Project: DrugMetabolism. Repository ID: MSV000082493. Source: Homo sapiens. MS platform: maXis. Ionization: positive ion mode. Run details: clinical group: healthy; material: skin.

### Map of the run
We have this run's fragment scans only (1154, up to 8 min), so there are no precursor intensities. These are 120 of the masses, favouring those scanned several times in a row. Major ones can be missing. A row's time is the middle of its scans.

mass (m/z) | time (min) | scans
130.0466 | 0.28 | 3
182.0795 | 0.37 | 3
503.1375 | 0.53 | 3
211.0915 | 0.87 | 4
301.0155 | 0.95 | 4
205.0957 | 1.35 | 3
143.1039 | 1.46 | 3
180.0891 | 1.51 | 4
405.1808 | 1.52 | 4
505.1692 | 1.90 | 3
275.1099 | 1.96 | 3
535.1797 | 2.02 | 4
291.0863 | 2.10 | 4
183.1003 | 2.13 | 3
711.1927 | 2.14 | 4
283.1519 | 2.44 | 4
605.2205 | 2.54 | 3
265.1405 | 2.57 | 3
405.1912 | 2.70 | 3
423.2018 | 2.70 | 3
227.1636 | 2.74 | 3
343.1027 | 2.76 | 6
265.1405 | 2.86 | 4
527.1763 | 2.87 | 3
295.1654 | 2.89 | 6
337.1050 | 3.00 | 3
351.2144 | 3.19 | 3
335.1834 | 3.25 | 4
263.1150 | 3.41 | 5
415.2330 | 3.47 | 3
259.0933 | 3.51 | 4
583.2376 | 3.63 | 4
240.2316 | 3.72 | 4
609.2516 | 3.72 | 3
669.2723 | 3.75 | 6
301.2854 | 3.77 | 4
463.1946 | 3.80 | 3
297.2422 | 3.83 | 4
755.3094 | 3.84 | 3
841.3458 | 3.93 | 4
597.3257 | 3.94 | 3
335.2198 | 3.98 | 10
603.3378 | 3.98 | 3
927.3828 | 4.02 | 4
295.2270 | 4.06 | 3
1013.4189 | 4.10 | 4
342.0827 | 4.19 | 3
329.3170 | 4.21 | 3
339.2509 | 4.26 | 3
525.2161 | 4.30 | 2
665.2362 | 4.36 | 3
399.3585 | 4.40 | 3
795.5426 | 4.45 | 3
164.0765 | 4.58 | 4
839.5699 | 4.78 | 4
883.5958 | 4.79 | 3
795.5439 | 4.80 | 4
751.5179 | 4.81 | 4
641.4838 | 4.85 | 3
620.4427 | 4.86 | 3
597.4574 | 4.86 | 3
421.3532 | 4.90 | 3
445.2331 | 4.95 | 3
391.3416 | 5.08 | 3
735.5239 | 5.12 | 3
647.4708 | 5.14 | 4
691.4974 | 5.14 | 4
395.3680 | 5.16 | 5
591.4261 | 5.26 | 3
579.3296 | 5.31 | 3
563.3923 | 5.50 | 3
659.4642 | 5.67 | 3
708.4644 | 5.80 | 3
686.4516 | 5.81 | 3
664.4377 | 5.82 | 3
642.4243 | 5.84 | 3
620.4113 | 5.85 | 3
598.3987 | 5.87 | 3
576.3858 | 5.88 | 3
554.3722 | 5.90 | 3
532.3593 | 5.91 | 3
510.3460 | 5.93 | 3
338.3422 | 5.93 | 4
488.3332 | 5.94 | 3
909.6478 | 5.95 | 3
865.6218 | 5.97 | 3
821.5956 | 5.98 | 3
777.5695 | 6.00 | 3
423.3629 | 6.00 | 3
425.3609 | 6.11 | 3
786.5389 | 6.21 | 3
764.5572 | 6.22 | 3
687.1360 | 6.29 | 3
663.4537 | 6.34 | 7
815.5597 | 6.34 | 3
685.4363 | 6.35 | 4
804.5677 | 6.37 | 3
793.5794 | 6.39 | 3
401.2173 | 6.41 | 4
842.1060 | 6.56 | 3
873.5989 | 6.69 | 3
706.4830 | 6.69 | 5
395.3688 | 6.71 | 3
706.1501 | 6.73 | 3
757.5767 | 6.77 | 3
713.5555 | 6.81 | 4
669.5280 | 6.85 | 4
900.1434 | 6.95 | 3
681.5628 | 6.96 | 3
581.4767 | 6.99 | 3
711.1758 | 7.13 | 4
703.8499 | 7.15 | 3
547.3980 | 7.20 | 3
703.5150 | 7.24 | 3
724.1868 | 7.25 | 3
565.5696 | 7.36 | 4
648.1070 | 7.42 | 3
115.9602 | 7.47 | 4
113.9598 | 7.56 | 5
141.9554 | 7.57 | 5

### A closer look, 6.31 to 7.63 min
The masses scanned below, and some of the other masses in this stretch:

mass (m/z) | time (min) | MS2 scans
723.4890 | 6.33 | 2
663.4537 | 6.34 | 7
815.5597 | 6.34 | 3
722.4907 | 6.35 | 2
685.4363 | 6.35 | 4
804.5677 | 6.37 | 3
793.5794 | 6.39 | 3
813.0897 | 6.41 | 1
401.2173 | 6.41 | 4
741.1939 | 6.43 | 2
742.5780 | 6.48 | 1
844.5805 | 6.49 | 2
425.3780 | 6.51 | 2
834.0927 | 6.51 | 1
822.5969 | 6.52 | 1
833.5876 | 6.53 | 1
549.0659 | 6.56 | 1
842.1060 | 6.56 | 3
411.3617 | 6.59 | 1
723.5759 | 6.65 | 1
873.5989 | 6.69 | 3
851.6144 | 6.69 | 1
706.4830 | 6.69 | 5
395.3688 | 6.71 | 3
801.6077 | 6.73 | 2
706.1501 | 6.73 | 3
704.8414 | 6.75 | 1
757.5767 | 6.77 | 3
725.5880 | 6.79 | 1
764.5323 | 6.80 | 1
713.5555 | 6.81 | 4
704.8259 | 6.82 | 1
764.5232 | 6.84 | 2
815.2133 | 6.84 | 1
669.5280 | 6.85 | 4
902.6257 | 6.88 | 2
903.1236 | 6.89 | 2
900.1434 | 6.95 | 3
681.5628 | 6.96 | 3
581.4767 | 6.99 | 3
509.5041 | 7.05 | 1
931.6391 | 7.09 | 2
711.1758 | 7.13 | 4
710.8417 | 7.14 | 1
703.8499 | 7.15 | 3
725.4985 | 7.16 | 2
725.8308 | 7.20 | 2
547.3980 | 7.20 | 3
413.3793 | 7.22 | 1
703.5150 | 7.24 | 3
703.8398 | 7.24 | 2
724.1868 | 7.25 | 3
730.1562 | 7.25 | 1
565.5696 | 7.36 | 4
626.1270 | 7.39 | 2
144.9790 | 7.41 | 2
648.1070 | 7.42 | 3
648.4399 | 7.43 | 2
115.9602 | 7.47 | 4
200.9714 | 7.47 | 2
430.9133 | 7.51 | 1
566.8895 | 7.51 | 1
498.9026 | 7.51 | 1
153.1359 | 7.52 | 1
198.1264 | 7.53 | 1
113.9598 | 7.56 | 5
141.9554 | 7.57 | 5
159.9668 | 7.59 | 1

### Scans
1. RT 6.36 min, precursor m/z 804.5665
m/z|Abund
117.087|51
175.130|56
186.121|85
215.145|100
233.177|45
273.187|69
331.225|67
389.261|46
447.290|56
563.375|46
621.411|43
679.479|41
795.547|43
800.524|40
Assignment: Tentative composition C45H79N3O7P+. This ion alone may not settle the call.

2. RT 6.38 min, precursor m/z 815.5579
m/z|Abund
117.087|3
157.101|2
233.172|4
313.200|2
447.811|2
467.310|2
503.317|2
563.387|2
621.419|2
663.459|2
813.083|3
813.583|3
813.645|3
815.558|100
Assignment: Tentative composition C46H81NaO8P+. This ion alone may not settle the call.

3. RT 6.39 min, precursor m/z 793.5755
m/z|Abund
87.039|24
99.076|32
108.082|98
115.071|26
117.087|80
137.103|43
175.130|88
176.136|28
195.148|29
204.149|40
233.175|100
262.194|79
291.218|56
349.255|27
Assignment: Tentative composition C46H82O8P+. This ion alone may not settle the call. Some main peaks are unassigned, so the spectrum may be mixed.

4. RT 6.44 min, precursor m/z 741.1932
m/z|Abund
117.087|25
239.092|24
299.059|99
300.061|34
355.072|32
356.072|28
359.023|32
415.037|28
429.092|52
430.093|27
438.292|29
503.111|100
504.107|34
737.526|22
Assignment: Reads as siloxane background ion. A better scan would help confirm this.

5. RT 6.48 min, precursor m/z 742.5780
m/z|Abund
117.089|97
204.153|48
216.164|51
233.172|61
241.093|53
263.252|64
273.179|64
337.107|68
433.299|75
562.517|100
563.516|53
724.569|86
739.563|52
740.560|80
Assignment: Neutral losses: H2O to 724.569, C6H12O6 to 562.517. Tentatively the lipid HexCer 36:2;O3 (C42H79NO9, [M+H]+).

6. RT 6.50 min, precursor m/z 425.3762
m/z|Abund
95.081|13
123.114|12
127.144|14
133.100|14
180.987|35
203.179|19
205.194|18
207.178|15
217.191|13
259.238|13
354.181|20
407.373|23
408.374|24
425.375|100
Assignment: Ion formula C30H49O+; adduct and structure open. A better scan would help confirm this.

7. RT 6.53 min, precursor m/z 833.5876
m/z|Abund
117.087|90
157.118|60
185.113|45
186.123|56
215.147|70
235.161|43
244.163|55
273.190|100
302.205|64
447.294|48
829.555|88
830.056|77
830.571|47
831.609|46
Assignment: Tentative composition C48H83NO8P+. What was isolated is the M+1 isotope of that ion.

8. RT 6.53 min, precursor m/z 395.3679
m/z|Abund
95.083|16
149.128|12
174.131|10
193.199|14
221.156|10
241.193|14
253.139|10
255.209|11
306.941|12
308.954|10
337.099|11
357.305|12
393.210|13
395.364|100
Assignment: Tentative composition C29H47+. A better scan would help confirm this. Some main peaks are unassigned, so the spectrum may be mixed.

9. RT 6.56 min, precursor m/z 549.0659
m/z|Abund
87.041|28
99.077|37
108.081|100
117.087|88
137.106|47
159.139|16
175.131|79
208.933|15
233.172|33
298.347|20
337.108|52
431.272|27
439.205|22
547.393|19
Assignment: By mass alone: 159.139 C9H19O2+, 108.081 C7H10N+. Formula: undetermined. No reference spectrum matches.

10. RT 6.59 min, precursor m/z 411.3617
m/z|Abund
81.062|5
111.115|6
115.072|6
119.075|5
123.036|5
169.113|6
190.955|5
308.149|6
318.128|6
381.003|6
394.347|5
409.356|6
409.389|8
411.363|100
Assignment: Tentative composition C29H47O+. A better scan would help confirm this.

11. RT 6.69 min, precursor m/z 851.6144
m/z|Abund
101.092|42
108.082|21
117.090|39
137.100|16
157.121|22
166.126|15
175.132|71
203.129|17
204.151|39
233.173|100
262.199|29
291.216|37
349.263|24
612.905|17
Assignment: By mass alone: 108.082 C7H10N+. Formula: undetermined. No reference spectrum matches.

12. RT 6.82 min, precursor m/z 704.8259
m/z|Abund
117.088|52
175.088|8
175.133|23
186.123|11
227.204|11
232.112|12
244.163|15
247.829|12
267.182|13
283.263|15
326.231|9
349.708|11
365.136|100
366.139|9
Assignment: Formula: undetermined. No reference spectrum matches.

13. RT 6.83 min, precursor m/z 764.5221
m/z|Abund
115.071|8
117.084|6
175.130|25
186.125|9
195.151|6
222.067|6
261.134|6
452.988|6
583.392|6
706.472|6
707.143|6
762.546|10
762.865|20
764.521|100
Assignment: Tentative composition C43H75NO8P+. A better scan would help confirm this.

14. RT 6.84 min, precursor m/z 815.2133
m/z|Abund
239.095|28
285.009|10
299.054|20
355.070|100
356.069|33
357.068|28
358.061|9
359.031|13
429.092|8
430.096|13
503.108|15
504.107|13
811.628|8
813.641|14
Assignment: Reads as siloxane background ion. A better scan would help confirm this.

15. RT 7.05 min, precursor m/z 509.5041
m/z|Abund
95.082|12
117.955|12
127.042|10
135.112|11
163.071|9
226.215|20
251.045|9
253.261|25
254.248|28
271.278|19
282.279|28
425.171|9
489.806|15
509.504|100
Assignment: Ion formula C32H65N2O2+; adduct and structure open. A better scan would help confirm this.

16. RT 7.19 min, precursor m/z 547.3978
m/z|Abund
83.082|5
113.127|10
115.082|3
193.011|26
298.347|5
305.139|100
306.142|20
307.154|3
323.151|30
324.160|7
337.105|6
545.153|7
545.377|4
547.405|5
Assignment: C33H55O6+; most likely C33H54O6 as [M+H]+. No structure assigned. Class: Benzene and substituted derivatives.

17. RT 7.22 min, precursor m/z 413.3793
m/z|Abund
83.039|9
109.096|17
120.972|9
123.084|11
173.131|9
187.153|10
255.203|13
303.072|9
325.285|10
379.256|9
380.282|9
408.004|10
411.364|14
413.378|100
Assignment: Tentative composition C29H49O+. A better scan would help confirm this.

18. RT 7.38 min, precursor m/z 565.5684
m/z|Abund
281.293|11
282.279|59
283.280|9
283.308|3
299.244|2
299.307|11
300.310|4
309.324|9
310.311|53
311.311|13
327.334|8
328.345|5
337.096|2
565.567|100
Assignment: Likely N-[2-(hexadecanoylamino)ethyl]octadecanamide, CCCCCCCCCCCCCCCCCC(=O)NCCNC(=O)CCCCCCCCCCCCCCC or a close isomer (C36H72N2O2, [M+H]+).

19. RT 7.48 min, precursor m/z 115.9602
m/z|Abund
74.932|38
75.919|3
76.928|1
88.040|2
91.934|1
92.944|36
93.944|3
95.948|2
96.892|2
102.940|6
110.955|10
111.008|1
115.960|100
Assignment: Reads as inorganic or metal-containing ion.

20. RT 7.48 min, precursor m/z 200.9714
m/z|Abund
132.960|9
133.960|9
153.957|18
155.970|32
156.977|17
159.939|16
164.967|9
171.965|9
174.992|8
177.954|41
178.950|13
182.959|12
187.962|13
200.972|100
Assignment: Reads as inorganic or metal-containing ion. A better scan would help confirm this.

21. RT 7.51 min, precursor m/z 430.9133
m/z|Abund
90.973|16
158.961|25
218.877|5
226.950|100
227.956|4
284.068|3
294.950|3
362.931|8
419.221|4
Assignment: Reads as salt cluster ion.

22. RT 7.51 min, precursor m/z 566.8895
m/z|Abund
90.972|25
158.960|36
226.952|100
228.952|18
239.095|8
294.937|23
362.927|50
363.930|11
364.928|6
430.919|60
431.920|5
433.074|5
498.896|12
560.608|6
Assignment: Reads as salt cluster ion.

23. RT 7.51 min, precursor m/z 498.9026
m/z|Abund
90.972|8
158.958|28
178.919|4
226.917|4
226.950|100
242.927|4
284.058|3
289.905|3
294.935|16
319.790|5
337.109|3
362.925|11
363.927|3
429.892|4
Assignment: Reads as salt cluster ion.

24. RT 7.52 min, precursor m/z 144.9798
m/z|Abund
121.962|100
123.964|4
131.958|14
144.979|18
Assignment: Reads as inorganic or metal-containing ion. A better scan would help confirm this.

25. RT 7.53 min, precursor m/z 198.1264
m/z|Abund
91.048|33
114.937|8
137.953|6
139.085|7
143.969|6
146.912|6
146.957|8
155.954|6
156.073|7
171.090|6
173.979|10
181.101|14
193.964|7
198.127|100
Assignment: Ion formula C14H16N+; adduct and structure open. A better scan would help confirm this.

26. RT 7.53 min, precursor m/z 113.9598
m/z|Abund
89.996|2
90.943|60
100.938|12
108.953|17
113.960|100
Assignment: Reads as inorganic or metal-containing ion. A better scan would help confirm this.

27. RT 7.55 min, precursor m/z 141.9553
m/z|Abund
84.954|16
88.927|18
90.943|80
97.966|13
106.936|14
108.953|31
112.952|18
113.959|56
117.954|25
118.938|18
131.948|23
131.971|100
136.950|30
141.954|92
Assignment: Reads as inorganic or metal-containing ion.

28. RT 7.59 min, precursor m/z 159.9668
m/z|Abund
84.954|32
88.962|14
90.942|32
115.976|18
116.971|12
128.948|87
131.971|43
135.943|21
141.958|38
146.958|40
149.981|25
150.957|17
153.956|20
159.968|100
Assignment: Reads as inorganic or metal-containing ion. A better scan would help confirm this.

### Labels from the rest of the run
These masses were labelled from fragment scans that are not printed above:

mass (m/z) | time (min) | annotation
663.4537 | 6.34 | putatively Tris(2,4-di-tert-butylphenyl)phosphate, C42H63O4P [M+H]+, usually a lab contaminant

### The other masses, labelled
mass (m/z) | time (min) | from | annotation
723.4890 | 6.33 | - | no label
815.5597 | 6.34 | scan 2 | tentatively C46H81NaO8P+
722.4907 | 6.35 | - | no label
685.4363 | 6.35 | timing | probably [M+Na]+ of the molecule that gives 663.4537 (putatively Tris(2,4-di-tert-butylphenyl)phosphate), usually a lab contaminant
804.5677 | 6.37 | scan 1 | tentatively C45H79N3O7P+
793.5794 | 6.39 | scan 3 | tentatively C46H82O8P+ (the spectrum may be mixed)
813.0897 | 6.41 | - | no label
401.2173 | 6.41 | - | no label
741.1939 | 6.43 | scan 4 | probably a siloxane background ion
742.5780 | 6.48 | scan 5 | tentatively HexCer 36:2;O3, C42H79NO9 [M+H]+
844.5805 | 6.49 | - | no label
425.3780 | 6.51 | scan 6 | probably C30H49O+
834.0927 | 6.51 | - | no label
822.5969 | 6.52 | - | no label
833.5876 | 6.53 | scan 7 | perhaps an isotope peak of C48H83NO8P+
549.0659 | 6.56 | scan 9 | no label
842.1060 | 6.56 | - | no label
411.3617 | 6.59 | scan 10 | tentatively C29H47O+
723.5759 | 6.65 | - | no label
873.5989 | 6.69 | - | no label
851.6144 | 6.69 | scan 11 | no label
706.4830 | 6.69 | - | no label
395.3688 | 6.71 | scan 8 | tentatively C29H47+ (the spectrum may be mixed)
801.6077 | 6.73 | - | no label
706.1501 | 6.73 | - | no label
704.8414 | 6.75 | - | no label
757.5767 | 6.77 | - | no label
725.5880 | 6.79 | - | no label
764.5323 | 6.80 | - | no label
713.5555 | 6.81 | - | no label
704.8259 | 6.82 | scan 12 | no label
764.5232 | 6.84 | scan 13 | tentatively C43H75NO8P+
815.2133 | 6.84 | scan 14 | probably a siloxane background ion
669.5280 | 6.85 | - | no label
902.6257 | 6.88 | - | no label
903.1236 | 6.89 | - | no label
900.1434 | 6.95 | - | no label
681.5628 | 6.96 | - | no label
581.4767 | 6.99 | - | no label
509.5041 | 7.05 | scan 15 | probably C32H65N2O2+
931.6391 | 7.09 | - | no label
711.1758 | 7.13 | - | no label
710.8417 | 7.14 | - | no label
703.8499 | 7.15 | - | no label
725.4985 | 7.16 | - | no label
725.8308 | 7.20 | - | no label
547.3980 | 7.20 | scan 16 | probably C33H54O6 [M+H]+
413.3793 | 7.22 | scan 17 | tentatively C29H49O+
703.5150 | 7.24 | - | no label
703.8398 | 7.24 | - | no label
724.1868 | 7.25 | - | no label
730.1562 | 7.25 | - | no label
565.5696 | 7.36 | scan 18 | likely N-[2-(hexadecanoylamino)ethyl]octadecanamide or an isomer, C36H72N2O2 [M+H]+, usually a lab contaminant
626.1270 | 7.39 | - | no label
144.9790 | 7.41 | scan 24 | probably an inorganic or metal-containing ion
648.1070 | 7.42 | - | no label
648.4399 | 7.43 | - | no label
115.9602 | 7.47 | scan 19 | probably an inorganic or metal-containing ion
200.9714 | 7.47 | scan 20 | probably an inorganic or metal-containing ion
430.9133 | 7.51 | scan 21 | probably a salt cluster ion
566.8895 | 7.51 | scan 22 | probably a salt cluster ion
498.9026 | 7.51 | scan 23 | probably a salt cluster ion
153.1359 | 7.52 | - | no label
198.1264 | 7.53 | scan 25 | probably C14H16N+
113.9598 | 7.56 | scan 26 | probably an inorganic or metal-containing ion
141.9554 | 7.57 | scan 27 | probably an inorganic or metal-containing ion
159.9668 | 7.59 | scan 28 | probably an inorganic or metal-containing ion

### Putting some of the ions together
- At 6.34 min, 2 masses probably come from one molecule, putatively Tris(2,4-di-tert-butylphenyl)phosphate (C42H63O4P), usually a lab contaminant: 663.4537 [M+H]+ and 685.4363 [M+Na]+.